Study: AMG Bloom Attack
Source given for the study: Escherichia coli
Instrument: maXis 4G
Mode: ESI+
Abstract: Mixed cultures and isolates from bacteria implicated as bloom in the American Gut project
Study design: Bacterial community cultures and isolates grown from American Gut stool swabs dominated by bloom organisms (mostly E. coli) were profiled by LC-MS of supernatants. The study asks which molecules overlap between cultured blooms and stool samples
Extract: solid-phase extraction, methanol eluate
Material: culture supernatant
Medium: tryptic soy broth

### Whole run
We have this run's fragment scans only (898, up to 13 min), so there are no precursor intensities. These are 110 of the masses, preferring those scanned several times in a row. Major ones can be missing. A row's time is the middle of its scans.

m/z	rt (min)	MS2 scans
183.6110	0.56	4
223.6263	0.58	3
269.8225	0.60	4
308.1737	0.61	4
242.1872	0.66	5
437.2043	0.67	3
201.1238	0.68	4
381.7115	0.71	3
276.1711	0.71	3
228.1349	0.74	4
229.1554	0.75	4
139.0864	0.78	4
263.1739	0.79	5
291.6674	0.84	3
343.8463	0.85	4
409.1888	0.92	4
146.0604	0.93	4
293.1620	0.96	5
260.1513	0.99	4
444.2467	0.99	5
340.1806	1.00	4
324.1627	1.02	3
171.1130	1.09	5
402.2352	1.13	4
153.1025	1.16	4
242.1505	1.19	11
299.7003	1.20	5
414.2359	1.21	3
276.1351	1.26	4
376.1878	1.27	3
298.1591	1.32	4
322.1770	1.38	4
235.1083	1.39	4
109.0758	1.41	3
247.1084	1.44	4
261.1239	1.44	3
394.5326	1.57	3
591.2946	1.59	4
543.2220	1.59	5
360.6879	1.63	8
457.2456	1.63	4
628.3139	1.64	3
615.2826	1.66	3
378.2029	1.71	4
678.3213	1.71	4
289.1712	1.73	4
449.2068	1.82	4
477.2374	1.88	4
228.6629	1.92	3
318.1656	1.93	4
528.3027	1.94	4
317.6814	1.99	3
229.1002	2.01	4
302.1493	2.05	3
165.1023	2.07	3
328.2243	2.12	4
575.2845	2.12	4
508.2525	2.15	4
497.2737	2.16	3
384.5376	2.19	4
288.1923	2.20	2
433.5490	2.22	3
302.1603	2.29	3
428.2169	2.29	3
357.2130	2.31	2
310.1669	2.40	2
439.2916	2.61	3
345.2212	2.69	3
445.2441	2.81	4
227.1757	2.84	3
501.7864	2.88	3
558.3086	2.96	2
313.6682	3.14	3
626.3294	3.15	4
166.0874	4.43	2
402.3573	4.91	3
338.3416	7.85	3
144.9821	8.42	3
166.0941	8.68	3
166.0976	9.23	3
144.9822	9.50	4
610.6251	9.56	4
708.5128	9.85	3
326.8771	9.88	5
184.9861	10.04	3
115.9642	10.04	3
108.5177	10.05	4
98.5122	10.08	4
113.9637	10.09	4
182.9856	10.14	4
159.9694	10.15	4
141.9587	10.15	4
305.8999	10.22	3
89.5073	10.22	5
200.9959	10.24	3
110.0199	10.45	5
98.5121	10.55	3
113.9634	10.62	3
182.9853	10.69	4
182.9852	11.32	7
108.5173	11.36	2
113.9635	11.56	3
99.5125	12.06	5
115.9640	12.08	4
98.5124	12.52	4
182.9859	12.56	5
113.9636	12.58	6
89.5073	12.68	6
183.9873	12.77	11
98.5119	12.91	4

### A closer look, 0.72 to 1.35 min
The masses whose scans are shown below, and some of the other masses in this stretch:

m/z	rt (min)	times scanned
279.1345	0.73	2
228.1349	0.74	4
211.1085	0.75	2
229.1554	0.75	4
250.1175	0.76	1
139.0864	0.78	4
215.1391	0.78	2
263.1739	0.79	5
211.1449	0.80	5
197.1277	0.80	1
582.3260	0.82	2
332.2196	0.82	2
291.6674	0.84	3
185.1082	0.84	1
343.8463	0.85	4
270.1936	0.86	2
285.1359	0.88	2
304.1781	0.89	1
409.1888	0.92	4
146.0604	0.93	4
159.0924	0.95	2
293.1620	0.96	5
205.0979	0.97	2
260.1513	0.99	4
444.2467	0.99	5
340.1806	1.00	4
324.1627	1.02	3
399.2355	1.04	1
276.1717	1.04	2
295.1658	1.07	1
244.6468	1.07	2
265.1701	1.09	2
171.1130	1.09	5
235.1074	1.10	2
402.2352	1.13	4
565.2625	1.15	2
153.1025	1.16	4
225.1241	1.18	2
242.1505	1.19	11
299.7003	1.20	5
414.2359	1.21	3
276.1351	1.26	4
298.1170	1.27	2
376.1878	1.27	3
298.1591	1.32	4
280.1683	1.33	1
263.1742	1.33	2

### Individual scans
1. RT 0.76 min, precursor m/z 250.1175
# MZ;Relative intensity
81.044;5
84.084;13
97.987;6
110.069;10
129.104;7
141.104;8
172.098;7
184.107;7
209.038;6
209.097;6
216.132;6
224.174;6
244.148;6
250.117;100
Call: Composition C10H17N3NaO3+; not identified further. This ion alone may not settle the call.

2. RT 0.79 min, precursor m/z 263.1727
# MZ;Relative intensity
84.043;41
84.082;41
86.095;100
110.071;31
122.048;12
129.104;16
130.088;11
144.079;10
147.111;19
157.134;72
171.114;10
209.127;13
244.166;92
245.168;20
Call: Tentative composition C15H23N2O2+. A better scan would help confirm this.
Annotated peaks:
84.043: C4H6NO+ (loss of C11H17NO)
86.095: C5H12N+ (loss of C10H11NO2)
130.088: C6H12NO2+ (loss of C9H11N)
147.111: C6H15N2O2+ (loss of C9H8)
157.134: C8H17N2O+ (loss of C7H6O)
171.114: C8H15N2O2+ (loss of C7H8)
209.127: C11H17N2O2+ (loss of C4H6)

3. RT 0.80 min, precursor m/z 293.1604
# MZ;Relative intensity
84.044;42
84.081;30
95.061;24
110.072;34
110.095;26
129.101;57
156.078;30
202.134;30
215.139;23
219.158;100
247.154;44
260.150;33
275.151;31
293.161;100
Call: Tentative composition C14H21N4O3+.
Annotated peaks:
84.044: C4H6NO+
84.081: C5H10N+
95.061: C5H7N2+ (loss of C9H14N2O3)
110.072: C5H8N3+ (loss of C9H13NO3)
110.095: C7H12N+ (loss of C7H9N3O3)
129.101: C6H13N2O+ (loss of C8H8N2O2)
202.134: C12H16N3+ (loss of C2H5NO3)
215.139: C10H19N2O3+ (loss of C4H2N2)
219.158: C12H19N4+ (loss of C2H2O3)
247.154: C13H19N4O+ (loss of CH2O2)
275.151: C14H19N4O2+ (loss of H2O)
293.161: precursor

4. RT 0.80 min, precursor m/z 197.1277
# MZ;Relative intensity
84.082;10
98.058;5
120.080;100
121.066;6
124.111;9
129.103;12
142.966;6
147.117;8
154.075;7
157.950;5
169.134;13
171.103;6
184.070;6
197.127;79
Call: Tentative composition C10H17N2O2+.
Annotated peaks:
84.082: C5H10N+ (loss of C5H7NO2)
120.080: C8H10N+ (loss of C2H7NO2)
124.111: C8H14N+ (loss of C2H3NO2)
129.103: C6H13N2O+ (loss of C4H4O)
169.134: C9H17N2O+ (loss of CO)
197.127: precursor

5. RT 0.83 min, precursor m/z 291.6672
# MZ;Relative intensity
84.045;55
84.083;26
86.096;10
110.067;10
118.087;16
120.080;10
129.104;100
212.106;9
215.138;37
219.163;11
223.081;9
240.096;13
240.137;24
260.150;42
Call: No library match. Formula: undetermined. By mass alone: 86.096 C5H12N+, 84.045 C4H6NO+. Possible markers: 84.045 (glutamate or glutamine fragment).

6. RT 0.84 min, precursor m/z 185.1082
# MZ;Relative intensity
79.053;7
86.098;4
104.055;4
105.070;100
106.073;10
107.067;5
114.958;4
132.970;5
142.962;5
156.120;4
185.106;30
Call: C12H13N2+; most likely C12H13N2 as [M]+. No structure assigned. A better scan would help confirm this.
Possible structures for C12H13N2 [M]+ (probability):
1-[(3-methylphenyl)methyl]pyrazin-1-ium, Cc1cccc(C[n+]2ccncc2)c1, p=0.39
1-[(4-methylphenyl)methyl]pyrazin-1-ium, Cc1ccc(C[n+]2ccncc2)cc1, p=0.10
something else, p=0.51
Annotated peaks:
79.053: C6H7+ (loss of C6H6N2)
105.070: C8H9+ (loss of C4H4N2)
185.106: precursor

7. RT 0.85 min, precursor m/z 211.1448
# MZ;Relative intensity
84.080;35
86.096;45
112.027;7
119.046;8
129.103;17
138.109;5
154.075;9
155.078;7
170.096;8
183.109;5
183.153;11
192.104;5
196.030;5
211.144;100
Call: Tentative composition C11H19N2O2+. Likely class: Carboxylic acids and derivatives.
Possible structures for C11H18N2O2 [M+H]+ (probability):
Cyclo(proline-leucine), CC(C)CC1NC(=O)C2CCCN2C1=O, p=0.07
CCCC1NC(=O)C2CC(C)CN2C1=O, p=0.03
something else, p=0.90
Annotated peaks:
84.080: C5H10N+ (loss of C6H9NO2)
86.096: C5H12N+ (loss of C6H7NO2)
129.103: C6H13N2O+ (loss of C5H6O)
211.144: precursor

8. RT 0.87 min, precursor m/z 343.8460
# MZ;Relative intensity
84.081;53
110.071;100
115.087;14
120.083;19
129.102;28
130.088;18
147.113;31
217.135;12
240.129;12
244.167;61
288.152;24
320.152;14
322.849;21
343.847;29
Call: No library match. Formula: undetermined. By mass alone: 130.088 C6H12NO2+, 115.087 C5H11N2O+, 84.081 C5H10N+. Possible markers: 84.081 (lysine or pipecolate immonium).

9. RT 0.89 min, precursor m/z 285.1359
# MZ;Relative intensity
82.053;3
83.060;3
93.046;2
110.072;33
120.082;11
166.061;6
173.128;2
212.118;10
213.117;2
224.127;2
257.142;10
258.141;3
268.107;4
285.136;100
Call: Tentatively CYCLO(-HIS-PHE), O=C1NC(Cc2cnc[nH]2)C(=O)NC1Cc1ccccc1 or a related isomer (C15H16N4O2, [M+H]+). Likely class: Carboxylic acids and derivatives.
Annotated peaks:
83.060: C4H7N2+
93.046: C5H5N2+ (loss of C10H12N2O2)
110.072: C5H8N3+ (loss of C10H9NO2)
120.082: C8H10N+ (loss of C7H7N3O2)
166.061: C7H8N3O2+ (loss of C8H9N)
212.118: C13H14N3+ (loss of C2H3NO2)
268.107: C15H14N3O2+ (loss of NH3)
285.136: precursor

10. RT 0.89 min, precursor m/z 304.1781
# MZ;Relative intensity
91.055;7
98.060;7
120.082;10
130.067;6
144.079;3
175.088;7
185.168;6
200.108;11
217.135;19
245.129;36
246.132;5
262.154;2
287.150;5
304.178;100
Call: Likely N=C(N)NCCCC1NC(=O)C(Cc2ccccc2)NC1=O or a close isomer (C15H21N5O2, [M+H]+). Likely class: Carboxylic acids and derivatives.
Annotated peaks:
91.055: C7H7+
98.060: C5H8NO+
120.082: C8H10N+ (loss of C7H12N4O2)
200.108: C13H14NO+ (loss of C2H8N4O)
217.135: C13H17N2O+ (loss of C2H5N3O)
245.129: C14H17N2O2+ (loss of CH5N3)
262.154: C14H20N3O2+ (loss of CH2N2)
287.150: C15H19N4O2+ (loss of NH3)
304.178: precursor

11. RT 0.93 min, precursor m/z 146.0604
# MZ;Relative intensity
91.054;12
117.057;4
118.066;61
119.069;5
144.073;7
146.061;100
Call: Composition C9H8NO+; not identified further. A better scan would help confirm this.
Annotated peaks:
91.054: C7H7+ (loss of C2HNO)
118.066: C8H8N+ (loss of CO)
146.061: precursor

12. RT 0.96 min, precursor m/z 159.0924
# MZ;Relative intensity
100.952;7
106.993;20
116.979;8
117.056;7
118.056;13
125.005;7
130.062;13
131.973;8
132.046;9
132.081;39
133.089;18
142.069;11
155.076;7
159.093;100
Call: Tentative composition C10H11N2+.

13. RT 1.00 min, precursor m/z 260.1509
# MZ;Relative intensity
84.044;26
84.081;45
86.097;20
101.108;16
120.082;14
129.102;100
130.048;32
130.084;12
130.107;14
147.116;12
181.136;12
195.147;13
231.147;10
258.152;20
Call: Tentative composition C13H18N5O+. This spectrum alone may not be enough to confirm it.
Possible structures for C13H17N5O [M+H]+ (probability):
1,N6-Hydroxy-epoxyoctenal-adenine, CCCCCC(O)c1cnc2c3[nH]cnc3ncn12, p=0.44
something else, p=0.56
Annotated peaks:
84.044: C4H6NO+ (loss of C9H12N4)
84.081: C5H10N+ (loss of C8H8N4O)
86.097: C5H12N+ (loss of C8H6N4O)
101.108: C5H13N2+ (loss of C8H5N3O)
120.082: C8H10N+ (loss of C5H8N4O)
129.102: C6H13N2O+ (loss of C7H5N3)

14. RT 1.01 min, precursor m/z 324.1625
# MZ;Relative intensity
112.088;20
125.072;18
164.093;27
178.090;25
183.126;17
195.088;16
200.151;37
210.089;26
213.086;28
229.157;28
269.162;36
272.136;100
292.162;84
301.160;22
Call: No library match. Formula: undetermined. By mass alone: 125.072 C6H9N2O+.

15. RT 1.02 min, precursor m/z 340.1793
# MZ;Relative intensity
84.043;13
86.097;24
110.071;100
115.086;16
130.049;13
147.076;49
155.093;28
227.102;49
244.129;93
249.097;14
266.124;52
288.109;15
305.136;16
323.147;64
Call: [M+H]+ of C18H21N5O2; best candidate, uncertain: Alogliptin, Cn1c(=O)cc(N2CCCC(N)C2)n(Cc2ccccc2C#N)c1=O. A better scan would help confirm this.
Possible structures for C18H21N5O2 [M+H]+ (probability):
Alogliptin, Cn1c(=O)cc(N2CCCC(N)C2)n(Cc2ccccc2C#N)c1=O, p=0.53
something else, p=0.47
Annotated peaks:
84.043: C4H6NO+
86.097: C5H12N+
110.071: C5H8N3+
115.086: C5H11N2O+
155.093: C6H11N4O+ (loss of C12H11NO)
323.147: C18H19N4O2+ (loss of NH3)

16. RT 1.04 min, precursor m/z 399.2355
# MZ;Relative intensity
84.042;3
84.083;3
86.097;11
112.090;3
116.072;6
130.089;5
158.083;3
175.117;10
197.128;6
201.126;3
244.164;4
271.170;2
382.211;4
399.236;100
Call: Tentatively Pyroglutamylisoleucylarginine, CCC(C)C(NC(=O)C1CCC(=O)N1)C(=O)NC(CCCN=C(N)N)C(=O)O or a related isomer (C17H30N6O5, [M+H]+). A better scan would help confirm this.
Possible structures for C17H30N6O5 [M+H]+ (probability):
Pyroglutamylisoleucylarginine, CCC(C)C(NC(=O)C1CCC(=O)N1)C(=O)NC(CCCN=C(N)N)C(=O)O, p=0.07
CC(C)CC(NC(=O)C1CCC(=O)N1)C(=O)NC(CCCN=C(N)N)C(=O)O, p=0.03
something else, p=0.90
Annotated peaks:
86.097: C5H12N+
175.117: C6H15N4O2+
197.128: C10H17N2O2+
244.164: C11H22N3O3+ (loss of C6H9N3O2)
271.170: C7H23N6O5+ (loss of C10H8)
382.211: C17H28N5O5+ (loss of NH3)
399.236: precursor

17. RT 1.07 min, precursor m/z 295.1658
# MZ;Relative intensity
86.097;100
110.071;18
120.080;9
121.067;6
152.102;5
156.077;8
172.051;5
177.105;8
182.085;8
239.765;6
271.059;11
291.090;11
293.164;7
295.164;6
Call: Tentatively H-Leu-Tyr-OH, CC(C)CC(N)C(=O)NC(Cc1ccc(O)cc1)C(=O)O or a related isomer (C15H22N2O4, [M+H]+). A better scan would help confirm this.
Possible structures for C15H22N2O4 [M+H]+ (probability):
H-Leu-Tyr-OH, CC(C)CC(N)C(=O)NC(Cc1ccc(O)cc1)C(=O)O, p=0.28
Ile-Tyr, CCC(C)C(N)C(=O)NC(Cc1ccc(O)cc1)C(=O)O, p=0.09
something else, p=0.63
Annotated peaks:
86.097: C5H12N+
120.080: C8H10N+ (loss of C7H13NO4)
295.164: precursor

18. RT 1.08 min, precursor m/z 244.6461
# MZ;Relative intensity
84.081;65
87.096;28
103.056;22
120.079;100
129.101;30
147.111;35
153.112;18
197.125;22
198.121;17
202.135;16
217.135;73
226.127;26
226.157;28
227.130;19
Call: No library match. Formula: undetermined.

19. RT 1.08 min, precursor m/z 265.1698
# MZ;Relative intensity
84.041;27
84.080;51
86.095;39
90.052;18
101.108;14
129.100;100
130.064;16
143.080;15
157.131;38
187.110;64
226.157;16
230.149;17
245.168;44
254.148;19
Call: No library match. Formula: undetermined. By mass alone: 101.108 C5H13N2+, 86.095 C5H12N+, 84.080 C5H10N+. Possible markers: 86.095 (leucine or isoleucine immonium), 84.080 (lysine or pipecolate immonium).

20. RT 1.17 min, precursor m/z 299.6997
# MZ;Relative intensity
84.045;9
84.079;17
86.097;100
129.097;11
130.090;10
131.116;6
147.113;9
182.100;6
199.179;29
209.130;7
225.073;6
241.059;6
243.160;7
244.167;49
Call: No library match. Formula: undetermined. By mass alone: 86.097 C5H12N+, 84.079 C5H10N+, 84.045 C4H6NO+. Possible markers: 86.097 (leucine or isoleucine immonium), 84.079 (lysine or pipecolate immonium).

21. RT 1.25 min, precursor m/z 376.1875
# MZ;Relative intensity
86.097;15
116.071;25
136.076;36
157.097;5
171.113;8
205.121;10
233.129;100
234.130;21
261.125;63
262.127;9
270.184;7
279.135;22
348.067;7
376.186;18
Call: Likely Pro-Tyr-Pro, O=C(NC(Cc1ccc(O)cc1)C(=O)N1CCCC1C(=O)O)C1CCCN1 or a close isomer (C19H25N3O5, [M+H]+).
Annotated peaks:
86.097: C5H12N+
116.071: C5H10NO2+
136.076: C8H10NO+
157.097: C7H13N2O2+
171.113: C8H15N2O2+
205.121: C13H17O2+ (loss of C6H9N3O3)
261.125: C14H17N2O3+ (loss of C5H9NO2)
270.184: C18H24NO+ (loss of CH2N2O4)
279.135: C14H19N2O4+ (loss of C5H7NO)
376.186: precursor

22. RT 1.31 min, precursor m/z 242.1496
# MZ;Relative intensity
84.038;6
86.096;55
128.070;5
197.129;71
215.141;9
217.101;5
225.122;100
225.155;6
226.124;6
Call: Tentatively CC(C)CC1NC(=O)C(CCC(N)=O)NC1=O or a related isomer (C11H19N3O3, [M+H]+). Likely class: Carboxylic acids and derivatives.
Annotated peaks:
86.096: C5H12N+ (loss of C6H8N2O3)
128.070: C6H10NO2+ (loss of C5H10N2O)
197.129: C10H17N2O2+ (loss of CH3NO)
225.122: C11H17N2O3+ (loss of NH3)

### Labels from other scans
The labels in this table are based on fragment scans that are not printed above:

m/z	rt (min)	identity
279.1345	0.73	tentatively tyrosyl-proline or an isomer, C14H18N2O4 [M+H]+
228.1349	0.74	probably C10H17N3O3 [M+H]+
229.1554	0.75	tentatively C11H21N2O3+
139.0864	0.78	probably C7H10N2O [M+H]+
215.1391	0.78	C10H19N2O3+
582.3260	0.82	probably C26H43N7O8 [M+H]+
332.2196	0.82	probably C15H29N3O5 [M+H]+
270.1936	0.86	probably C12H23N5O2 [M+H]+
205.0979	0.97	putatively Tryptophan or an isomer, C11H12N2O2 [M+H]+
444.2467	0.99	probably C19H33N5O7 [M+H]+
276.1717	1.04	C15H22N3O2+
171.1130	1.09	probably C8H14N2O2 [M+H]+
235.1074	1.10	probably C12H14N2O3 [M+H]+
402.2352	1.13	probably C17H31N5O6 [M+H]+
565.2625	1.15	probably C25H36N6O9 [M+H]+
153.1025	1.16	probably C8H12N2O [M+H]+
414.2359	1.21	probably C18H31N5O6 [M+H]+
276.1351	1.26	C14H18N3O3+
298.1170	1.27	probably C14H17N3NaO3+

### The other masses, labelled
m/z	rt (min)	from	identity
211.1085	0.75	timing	probably [M+H-NH3]+ of the molecule that gives 228.1349 (C10H17N3O3)
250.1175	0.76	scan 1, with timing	probably [M+Na]+ of the molecule that gives 228.1349 (C10H17N3O3)
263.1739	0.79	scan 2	tentatively C15H23N2O2+
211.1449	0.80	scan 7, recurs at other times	tentatively C11H19N2O2+ (perhaps background, or a peak's tail)
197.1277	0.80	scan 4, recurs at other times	tentatively C10H17N2O2+ (perhaps background, or a peak's tail)
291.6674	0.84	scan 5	unassigned
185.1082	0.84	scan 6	probably C12H13N2 [M]+
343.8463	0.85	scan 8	unassigned
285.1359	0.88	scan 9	tentatively CYCLO(-HIS-PHE) or an isomer, C15H16N4O2 [M+H]+
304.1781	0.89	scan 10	likely N=C(N)NCCCC1NC(=O)C(Cc2ccccc2)NC1=O or an isomer, C15H21N5O2 [M+H]+
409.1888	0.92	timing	probably [2M+H]+ of the molecule that gives 205.0979 (putatively Tryptophan or an isomer)
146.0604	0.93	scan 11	probably C9H8NO+
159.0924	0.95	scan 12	tentatively C10H11N2+
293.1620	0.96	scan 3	tentatively C14H21N4O3+
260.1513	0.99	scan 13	tentatively C13H18N5O+
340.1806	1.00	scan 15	tentatively Alogliptin, C18H21N5O2 [M+H]+
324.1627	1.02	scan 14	unassigned
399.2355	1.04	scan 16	tentatively Pyroglutamylisoleucylarginine or an isomer, C17H30N6O5 [M+H]+
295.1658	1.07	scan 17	tentatively H-Leu-Tyr-OH or an isomer, C15H22N2O4 [M+H]+
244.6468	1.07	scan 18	unassigned
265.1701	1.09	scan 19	unassigned
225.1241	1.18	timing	probably [M+H-NH3]+ of the molecule that gives 242.1505 (tentatively CC(C)CC1NC(=O)C(CCC(N)=O)NC1=O or an isomer)
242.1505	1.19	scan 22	tentatively CC(C)CC1NC(=O)C(CCC(N)=O)NC1=O or an isomer, C11H19N3O3 [M+H]+
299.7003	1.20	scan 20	unassigned
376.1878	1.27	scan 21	likely Pro-Tyr-Pro or an isomer, C19H25N3O5 [M+H]+
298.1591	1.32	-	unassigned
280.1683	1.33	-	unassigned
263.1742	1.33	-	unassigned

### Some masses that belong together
- At 0.74 min, 3 masses probably come from one molecule, C10H17N3O3: 228.1349 [M+H]+, 250.1175 [M+Na]+ and 211.1085 [M+H-NH3]+.
- At 0.97 min, 2 masses probably come from one molecule, putatively Tryptophan or an isomer (C11H12N2O2): 205.0979 [M+H]+ and 409.1888 [2M+H]+.
- At 1.19 min, 2 masses probably come from one molecule, tentatively CC(C)CC1NC(=O)C(CCC(N)=O)NC1=O or an isomer (C11H19N3O3): 242.1505 [M+H]+ and 225.1241 [M+H-NH3]+.